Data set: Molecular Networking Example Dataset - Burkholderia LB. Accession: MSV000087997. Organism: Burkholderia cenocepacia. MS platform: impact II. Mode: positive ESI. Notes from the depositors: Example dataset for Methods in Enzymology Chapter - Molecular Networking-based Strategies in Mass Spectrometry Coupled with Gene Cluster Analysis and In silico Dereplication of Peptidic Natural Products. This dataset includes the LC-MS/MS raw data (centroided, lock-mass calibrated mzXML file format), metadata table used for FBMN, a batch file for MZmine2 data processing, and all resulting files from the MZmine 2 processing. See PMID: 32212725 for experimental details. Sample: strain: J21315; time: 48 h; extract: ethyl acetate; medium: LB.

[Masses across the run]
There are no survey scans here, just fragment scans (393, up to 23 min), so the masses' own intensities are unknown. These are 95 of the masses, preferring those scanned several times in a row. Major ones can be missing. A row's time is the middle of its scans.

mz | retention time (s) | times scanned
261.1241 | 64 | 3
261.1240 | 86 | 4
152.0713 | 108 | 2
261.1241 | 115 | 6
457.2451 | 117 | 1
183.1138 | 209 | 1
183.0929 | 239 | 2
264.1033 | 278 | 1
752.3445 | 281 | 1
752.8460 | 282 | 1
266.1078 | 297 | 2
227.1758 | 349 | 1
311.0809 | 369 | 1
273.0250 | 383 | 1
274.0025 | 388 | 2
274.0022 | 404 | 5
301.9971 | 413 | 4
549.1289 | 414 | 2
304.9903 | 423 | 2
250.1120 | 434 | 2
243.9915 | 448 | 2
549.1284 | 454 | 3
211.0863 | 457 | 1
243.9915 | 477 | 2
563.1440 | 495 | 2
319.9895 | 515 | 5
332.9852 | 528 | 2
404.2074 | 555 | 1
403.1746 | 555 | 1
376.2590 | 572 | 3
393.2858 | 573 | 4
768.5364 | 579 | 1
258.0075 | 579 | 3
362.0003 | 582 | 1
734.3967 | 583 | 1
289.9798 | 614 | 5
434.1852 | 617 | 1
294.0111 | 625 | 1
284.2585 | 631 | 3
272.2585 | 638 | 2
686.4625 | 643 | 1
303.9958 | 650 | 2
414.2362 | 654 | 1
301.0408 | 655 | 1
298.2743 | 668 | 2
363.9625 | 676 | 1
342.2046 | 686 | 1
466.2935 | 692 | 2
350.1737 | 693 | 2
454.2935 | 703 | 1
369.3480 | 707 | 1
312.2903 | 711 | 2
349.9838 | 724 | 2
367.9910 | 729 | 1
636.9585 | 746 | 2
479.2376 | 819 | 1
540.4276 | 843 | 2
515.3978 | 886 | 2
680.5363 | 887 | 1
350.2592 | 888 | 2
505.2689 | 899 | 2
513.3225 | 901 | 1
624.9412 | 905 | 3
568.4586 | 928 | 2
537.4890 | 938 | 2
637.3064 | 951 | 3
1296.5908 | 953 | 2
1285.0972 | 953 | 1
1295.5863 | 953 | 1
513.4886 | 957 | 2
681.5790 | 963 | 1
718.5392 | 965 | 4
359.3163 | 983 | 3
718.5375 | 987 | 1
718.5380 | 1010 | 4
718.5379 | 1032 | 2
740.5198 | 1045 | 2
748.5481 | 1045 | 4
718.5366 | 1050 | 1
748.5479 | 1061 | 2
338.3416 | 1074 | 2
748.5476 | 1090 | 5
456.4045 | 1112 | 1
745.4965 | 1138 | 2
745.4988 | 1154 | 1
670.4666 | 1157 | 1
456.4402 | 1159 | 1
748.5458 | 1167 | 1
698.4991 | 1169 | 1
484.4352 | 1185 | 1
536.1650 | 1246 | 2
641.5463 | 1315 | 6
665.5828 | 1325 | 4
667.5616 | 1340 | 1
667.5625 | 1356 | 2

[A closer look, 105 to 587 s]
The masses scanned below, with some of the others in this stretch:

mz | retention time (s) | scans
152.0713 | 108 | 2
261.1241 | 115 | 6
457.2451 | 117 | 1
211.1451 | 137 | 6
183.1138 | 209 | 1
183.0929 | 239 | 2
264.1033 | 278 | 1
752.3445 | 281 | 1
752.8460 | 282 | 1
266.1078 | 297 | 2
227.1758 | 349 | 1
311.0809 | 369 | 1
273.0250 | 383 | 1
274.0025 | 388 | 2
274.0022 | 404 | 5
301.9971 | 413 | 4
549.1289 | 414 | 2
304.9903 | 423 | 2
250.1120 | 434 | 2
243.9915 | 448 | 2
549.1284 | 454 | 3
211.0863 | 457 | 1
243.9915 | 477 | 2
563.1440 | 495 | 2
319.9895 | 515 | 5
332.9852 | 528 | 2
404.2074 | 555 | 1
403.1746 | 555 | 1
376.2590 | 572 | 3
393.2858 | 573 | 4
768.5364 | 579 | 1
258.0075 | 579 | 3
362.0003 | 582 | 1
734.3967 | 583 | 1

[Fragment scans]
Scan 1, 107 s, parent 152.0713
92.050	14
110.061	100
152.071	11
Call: C8H10NO2+; most likely C8H9NO2 as [M+H]+. No structure assigned. A better scan would help confirm this.
Ranked candidates for C8H9NO2 [M+H]+: Acetaminophen, CC(=O)Nc1ccc(O)cc1: 35%; 2-Acetamidophenol, CC(=O)Nc1ccccc1O: 15%; something else: 50%
Fragment ions: 92.050 = C6H6N+ (C2H4O2 lost); 110.061 = C6H8NO+ (C2H2O lost); 152.071 = C8H10NO2+ precursor

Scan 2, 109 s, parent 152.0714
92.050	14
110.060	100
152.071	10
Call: C8H10NO2+; most likely C8H9NO2 as [M+H]+. No structure assigned. A better scan would help confirm this.
Ranked candidates for C8H9NO2 [M+H]+: Acetaminophen, CC(=O)Nc1ccc(O)cc1: 39%; 2-Acetamidophenol, CC(=O)Nc1ccccc1O: 16%; something else: 45%
Fragment ions: 92.050 = C6H6N+ (C2H4O2 lost); 110.060 = C6H8NO+ (C2H2O lost); 152.071 = C8H10NO2+ precursor

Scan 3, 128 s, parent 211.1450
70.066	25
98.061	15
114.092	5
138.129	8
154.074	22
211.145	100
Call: [M+H]+ of C11H18N2O2; a weak lead is Cyclo(proline-leucine), CC(C)CC1NC(=O)C2CCCN2C1=O or something close to it. Class: Carboxylic acids and derivatives.
Fragment ions: 70.066 = C4H8N+; 98.061 = C5H8NO+; 114.092 = C6H12NO+ (C5H7NO lost); 138.129 = C9H16N+ (C2H3NO2 lost); 211.145 = C11H19N2O2+ precursor

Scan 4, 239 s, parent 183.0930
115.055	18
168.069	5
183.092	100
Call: [M+H]+ of C12H10N2, probably Harman, Cc1nccc2c1[nH]c1ccccc12.
Ranked candidates for C12H10N2 [M+H]+: Harman, Cc1nccc2c1[nH]c1ccccc12: 74%; something else: 26%
Fragment ions: 115.055 = C9H7+ (C3H4N2 lost); 183.092 = C12H11N2+ precursor

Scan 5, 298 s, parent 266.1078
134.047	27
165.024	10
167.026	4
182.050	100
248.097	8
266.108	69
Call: [M+H]+ of C11H15N5OS, probably CSc1nc(NCC=C(C)CO)c2[nH]cnc2n1.
Ranked candidates for C11H15N5OS [M+H]+: CSc1nc(NCC=C(C)CO)c2[nH]cnc2n1: 79%; something else: 21%
Fragment ions: 134.047 = C5H4N5+; 165.024 = C6H5N4S+ from *c1nc(SC)nc2nc[nH]c12; 182.050 = C6H8N5S+ from *Nc1nc(SC)nc2nc[nH]c12; 248.097 = C11H14N5S+ (H2O lost); 266.108 = C11H16N5OS+ precursor

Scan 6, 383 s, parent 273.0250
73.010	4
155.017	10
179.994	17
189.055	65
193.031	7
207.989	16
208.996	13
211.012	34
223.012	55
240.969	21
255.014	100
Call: Likely metal adduct ion.

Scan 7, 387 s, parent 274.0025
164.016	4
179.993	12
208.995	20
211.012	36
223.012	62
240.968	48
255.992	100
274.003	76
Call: C10H12NO2S3+; most likely C10H11NO2S3 as [M+H]+. No structure assigned. A better scan would help confirm this.
Fragment ions: 164.016 = C8H6NOS+; 179.993 = C8H6NS2+ (C2H6O2S lost); 255.992 = C10H10NOS3+ (H2O lost); 274.003 = C10H12NO2S3+ precursor

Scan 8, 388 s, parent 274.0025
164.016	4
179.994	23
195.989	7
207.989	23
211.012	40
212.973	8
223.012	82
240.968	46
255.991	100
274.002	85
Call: C10H12NO2S3+; most likely C10H11NO2S3 as [M+H]+. No structure assigned.
Fragment ions: 179.994 = C8H6NS2+ (C2H6O2S lost); 195.989 = C8H6NOS2+ (C2H6OS lost); 207.989 = C9H6NOS2+; 255.991 = C10H10NOS3+ (H2O lost); 274.002 = C10H12NO2S3+ precursor

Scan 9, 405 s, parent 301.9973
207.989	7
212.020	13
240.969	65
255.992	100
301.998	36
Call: Likely metal adduct ion.

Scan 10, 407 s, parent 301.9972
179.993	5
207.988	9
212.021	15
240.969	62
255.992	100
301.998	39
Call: Likely metal adduct ion.

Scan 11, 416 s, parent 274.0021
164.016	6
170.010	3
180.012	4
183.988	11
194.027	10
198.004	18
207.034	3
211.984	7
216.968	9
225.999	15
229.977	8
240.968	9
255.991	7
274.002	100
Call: [M+H]+ of C10H11NO2S3; best candidate, uncertain: 7-hydroxy-5,8-bis(methylsulanyl)-4H-1,4-benzothiazin-3-one, CSc1cc(O)c(SC)c2c1NC(=O)CS2.
Ranked candidates for C10H11NO2S3 [M+H]+: 7-hydroxy-5,8-bis(methylsulanyl)-4H-1,4-benzothiazin-3-one, CSc1cc(O)c(SC)c2c1NC(=O)CS2: 67%; something else: 33%
Fragment ions: 164.016 = C8H6NOS+; 170.010 = C7H8NS2+; 180.012 = C8H6NO2S+ (C2H6S2 lost); 183.988 = C7H6NOS2+ (C3H6OS lost); 194.027 = C9H8NO2S+ (CH4S2 lost); 198.004 = C8H8NOS2+ (C2H4OS lost); 211.984 = C8H6NO2S2+ (C2H6S lost); 225.999 = C9H8NO2S2+ (CH4S lost); 229.977 = C8H8NOS3+ (C2H4O lost); 255.991 = C10H10NOS3+ (H2O lost); 274.002 = C10H12NO2S3+ precursor

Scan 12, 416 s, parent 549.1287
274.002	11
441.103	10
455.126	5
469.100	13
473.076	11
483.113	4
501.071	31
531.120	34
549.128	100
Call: Losses from the precursor: H2O to 531.120. Ranked ion formulas (unconfirmed): C31H21N2O8+ 0.22; C19H25N4O15+ 0.10. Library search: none.

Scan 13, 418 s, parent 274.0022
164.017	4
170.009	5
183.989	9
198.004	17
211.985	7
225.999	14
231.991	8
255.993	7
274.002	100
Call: Probably not a sample metabolite as such: iron adduct ion, FeC11H10N2O3+.

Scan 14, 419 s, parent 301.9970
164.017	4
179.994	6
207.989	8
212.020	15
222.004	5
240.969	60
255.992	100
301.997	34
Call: Likely metal adduct ion.

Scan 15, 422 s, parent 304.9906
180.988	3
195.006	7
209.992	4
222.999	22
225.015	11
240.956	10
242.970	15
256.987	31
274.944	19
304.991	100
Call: Losses from the precursor: CH4S to 256.987. Ranked ion formulas (unconfirmed): C11H11Cl2N2O2S+ 0.54. Top candidate: [M+H]+ of C11H10Cl2N2O2S. If C11H11Cl2N2O2S+: peaks explained: 274.944 C9H5Cl2N2O2S+, 256.987 C10H7Cl2N2O2+, 240.956 C9H3Cl2N2O2+, 225.015 C11H10ClOS+, 222.999 C11H8ClOS+, 195.006 C10H8ClS+, 180.988 C9H6ClS+. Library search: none.

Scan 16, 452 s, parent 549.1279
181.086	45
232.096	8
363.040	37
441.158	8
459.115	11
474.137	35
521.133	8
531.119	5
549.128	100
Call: Losses from the precursor: H2O to 531.119, CO to 521.133. Ranked ion formulas (unconfirmed): C31H21N2O8+ 0.10. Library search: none.

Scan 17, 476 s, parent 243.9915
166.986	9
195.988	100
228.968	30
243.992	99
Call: Ion formula probably C9H10NOS3+.
Fragment ions: 195.988 = C8H6NOS2+ (CH4S lost); 243.992 = C9H10NOS3+ precursor

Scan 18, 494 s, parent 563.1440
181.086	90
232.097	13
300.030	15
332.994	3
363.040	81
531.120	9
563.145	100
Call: Losses from the precursor: CH4O to 531.120. Ranked ion formulas (unconfirmed): C19H31O19+ 0.38. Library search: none.

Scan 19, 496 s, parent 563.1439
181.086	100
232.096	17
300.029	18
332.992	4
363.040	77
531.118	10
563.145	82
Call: Losses from the precursor: CH4O to 531.118. Ranked ion formulas (unconfirmed): C19H31O19+ 0.34. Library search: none.

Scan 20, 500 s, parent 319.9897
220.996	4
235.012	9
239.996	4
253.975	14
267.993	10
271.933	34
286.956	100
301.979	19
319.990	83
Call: Likely inorganic or metal-containing ion.

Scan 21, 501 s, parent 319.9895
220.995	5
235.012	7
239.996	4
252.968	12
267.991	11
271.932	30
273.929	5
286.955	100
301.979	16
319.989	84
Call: Likely inorganic or metal-containing ion.

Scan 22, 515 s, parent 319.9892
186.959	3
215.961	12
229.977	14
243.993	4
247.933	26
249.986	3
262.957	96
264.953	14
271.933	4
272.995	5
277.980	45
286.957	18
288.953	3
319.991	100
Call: Likely inorganic or metal-containing ion.

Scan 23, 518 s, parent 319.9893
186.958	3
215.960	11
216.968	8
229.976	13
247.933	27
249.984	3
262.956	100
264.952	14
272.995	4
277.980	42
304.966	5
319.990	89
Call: Likely inorganic or metal-containing ion.

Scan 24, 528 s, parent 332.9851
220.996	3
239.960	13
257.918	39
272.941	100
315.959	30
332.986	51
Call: Likely inorganic or metal-containing ion.

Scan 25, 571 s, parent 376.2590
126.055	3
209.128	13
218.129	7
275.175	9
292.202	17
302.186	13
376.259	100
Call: [M+H]+ of C21H33N3O3; best candidate, uncertain: CC(C)(C)C(=O)Nc1cc(NC(=O)C(C)(C)C)cc(NC(=O)C(C)(C)C)c1. Class: Benzene and substituted derivatives.
Ranked candidates for C21H33N3O3 [M+H]+: CC(C)(C)C(=O)Nc1cc(NC(=O)C(C)(C)C)cc(NC(=O)C(C)(C)C)c1: 68%; something else: 32%
Fragment ions: 126.055 = C6H8NO2+; 209.128 = C11H17N2O2+; 218.129 = C12H16N3O+; 275.175 = C16H23N2O2+; 292.202 = C16H26N3O2+ (C5H8O lost); 302.186 = C17H24N3O2+ (C4H10O lost); 376.259 = C21H34N3O3+ precursor

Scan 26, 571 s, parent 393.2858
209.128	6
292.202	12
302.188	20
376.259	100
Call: Appears at about the same time as scan 25, and the two masses fit one molecule, C21H33N3O3, as [M+H]+ there and [M+NH4]+ here. [M+NH4]+ of C21H33N3O3; best candidate, uncertain: CC(C)(C)C(=O)Nc1cc(NC(=O)C(C)(C)C)cc(NC(=O)C(C)(C)C)c1.
Ranked candidates for C21H33N3O3 [M+NH4]+: CC(C)(C)C(=O)Nc1cc(NC(=O)C(C)(C)C)cc(NC(=O)C(C)(C)C)c1: 65%; N-[3,5-bis(2-methylbutanoylamino)phenyl]-2-methylbutanamide, CCC(C)C(=O)Nc1cc(NC(=O)C(C)CC)cc(NC(=O)C(C)CC)c1: 5%; something else: 30%
Fragment ions: 209.128 = C11H17N2O2+; 292.202 = C16H26N3O2+; 376.259 = C21H34N3O3+ (NH3 lost)

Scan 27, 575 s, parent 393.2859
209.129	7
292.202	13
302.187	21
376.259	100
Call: Comes out with scan 25, and together they fit one molecule, C21H33N3O3, as [M+H]+ there and [M+NH4]+ here. [M+NH4]+ of C21H33N3O3; best candidate, uncertain: CC(C)(C)C(=O)Nc1cc(NC(=O)C(C)(C)C)cc(NC(=O)C(C)(C)C)c1.
Ranked candidates for C21H33N3O3 [M+NH4]+: CC(C)(C)C(=O)Nc1cc(NC(=O)C(C)(C)C)cc(NC(=O)C(C)(C)C)c1: 65%; N-[3,5-bis(2-methylbutanoylamino)phenyl]-2-methylbutanamide, CCC(C)C(=O)Nc1cc(NC(=O)C(C)CC)cc(NC(=O)C(C)CC)c1: 5%; something else: 30%
Fragment ions: 209.129 = C11H17N2O2+; 292.202 = C16H26N3O2+; 376.259 = C21H34N3O3+ (NH3 lost)

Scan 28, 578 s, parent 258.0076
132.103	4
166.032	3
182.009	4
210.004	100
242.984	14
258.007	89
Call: Ion formula probably C10H12NOS3+.
Ranked candidates for C10H11NOS3 [M+H]+: CSc1cc(O)c(SC)c2sc(C)nc12 (in silico): 13%; something else: 87%
Fragment ions: 182.009 = C8H8NS2+ (C2H4OS lost); 210.004 = C9H8NOS2+ (CH4S lost); 258.007 = C10H12NOS3+ precursor

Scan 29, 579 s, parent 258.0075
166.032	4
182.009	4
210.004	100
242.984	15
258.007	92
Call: Ion formula probably C10H12NOS3+.
Ranked candidates for C10H11NOS3 [M+H]+: CSc1cc(O)c(SC)c2sc(C)nc12 (in silico): 13%; something else: 87%
Fragment ions: 210.004 = C9H8NOS2+ (CH4S lost); 258.007 = C10H12NOS3+ precursor

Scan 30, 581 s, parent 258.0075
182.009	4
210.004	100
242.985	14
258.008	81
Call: Ion formula probably C10H12NOS3+.
Ranked candidates for C10H11NOS3 [M+H]+: CSc1cc(O)c(SC)c2sc(C)nc12 (in silico): 13%; something else: 87%
Fragment ions: 182.009 = C8H8NS2+ (C2H4OS lost); 210.004 = C9H8NOS2+ (CH4S lost); 258.008 = C10H12NOS3+ precursor

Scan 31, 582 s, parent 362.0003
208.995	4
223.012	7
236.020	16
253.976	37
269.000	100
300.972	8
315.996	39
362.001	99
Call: Likely metal adduct ion.

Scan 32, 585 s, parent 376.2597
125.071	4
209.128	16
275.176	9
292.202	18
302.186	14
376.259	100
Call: [M+H]+ of C21H33N3O3, probably CC(C)(C)C(=O)Nc1cc(NC(=O)C(C)(C)C)cc(NC(=O)C(C)(C)C)c1. Class: Benzene and substituted derivatives.
Ranked candidates for C21H33N3O3 [M+H]+: CC(C)(C)C(=O)Nc1cc(NC(=O)C(C)(C)C)cc(NC(=O)C(C)(C)C)c1: 71%; something else: 29%
Fragment ions: 125.071 = C6H9N2O+; 209.128 = C11H17N2O2+; 275.176 = C16H23N2O2+ from *c1cc(NC(=O)C(C)(C)C)cc(NC(=O)C(C)(C)C)c1; 292.202 = C16H26N3O2+ from *Nc1cc(NC(=O)C(C)(C)C)cc(NC(=O)C(C)(C)C)c1; 302.186 = C17H24N3O2+ (C4H10O lost); 376.259 = C21H34N3O3+ precursor

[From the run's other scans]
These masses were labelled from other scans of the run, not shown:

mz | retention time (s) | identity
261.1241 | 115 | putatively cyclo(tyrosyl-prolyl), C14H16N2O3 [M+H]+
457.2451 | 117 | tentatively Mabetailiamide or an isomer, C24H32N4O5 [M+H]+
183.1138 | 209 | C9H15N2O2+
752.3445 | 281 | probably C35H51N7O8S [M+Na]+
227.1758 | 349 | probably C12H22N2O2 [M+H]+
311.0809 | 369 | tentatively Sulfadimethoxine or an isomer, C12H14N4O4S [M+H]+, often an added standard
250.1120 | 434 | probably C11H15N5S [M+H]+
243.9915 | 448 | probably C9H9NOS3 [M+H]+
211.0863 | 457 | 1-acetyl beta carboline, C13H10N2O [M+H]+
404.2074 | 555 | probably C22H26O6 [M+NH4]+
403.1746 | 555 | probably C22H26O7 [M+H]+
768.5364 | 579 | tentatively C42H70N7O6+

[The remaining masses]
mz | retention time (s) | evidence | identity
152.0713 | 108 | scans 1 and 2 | probably C8H9NO2 [M+H]+
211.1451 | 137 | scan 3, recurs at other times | tentatively Cyclo(proline-leucine) or an isomer, C11H18N2O2 [M+H]+ (perhaps background, or a peak's tail)
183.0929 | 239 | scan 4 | likely Harman, C12H10N2 [M+H]+
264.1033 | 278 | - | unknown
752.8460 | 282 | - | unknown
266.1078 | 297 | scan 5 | likely CSc1nc(NCC=C(C)CO)c2[nH]cnc2n1, C11H15N5OS [M+H]+
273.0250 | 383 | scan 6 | probably a metal adduct ion
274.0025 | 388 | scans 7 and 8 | probably C10H11NO2S3 [M+H]+
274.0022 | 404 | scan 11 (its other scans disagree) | tentatively 7-hydroxy-5,8-bis(methylsulanyl)-4H-1,4-benzothiazin-3-one, C10H11NO2S3 [M+H]+
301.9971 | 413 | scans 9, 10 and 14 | probably a metal adduct ion
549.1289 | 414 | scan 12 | unknown
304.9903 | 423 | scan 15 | unknown
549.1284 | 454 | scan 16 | unknown
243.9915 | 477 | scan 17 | tentatively C9H10NOS3+
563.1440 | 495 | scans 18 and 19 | unknown
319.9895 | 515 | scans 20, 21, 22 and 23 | probably an inorganic or metal-containing ion
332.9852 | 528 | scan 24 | probably an inorganic or metal-containing ion
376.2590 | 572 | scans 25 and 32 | likely CC(C)(C)C(=O)Nc1cc(NC(=O)C(C)(C)C)cc(NC(=O)C(C)(C)C)c1, C21H33N3O3 [M+H]+, usually a lab contaminant
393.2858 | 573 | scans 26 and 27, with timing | probably [M+NH4]+ of the molecule that gives 376.2590 (C21H33N3O3), usually a lab contaminant
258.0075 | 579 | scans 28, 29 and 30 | tentatively C10H12NOS3+
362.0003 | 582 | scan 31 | probably a metal adduct ion
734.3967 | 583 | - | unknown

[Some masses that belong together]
- At 572 s, 2 masses probably come from one molecule, likely CC(C)(C)C(=O)Nc1cc(NC(=O)C(C)(C)C)cc(NC(=O)C(C)(C)C)c1 (C21H33N3O3), usually a lab contaminant: 376.2590 [M+H]+ and 393.2858 [M+NH4]+.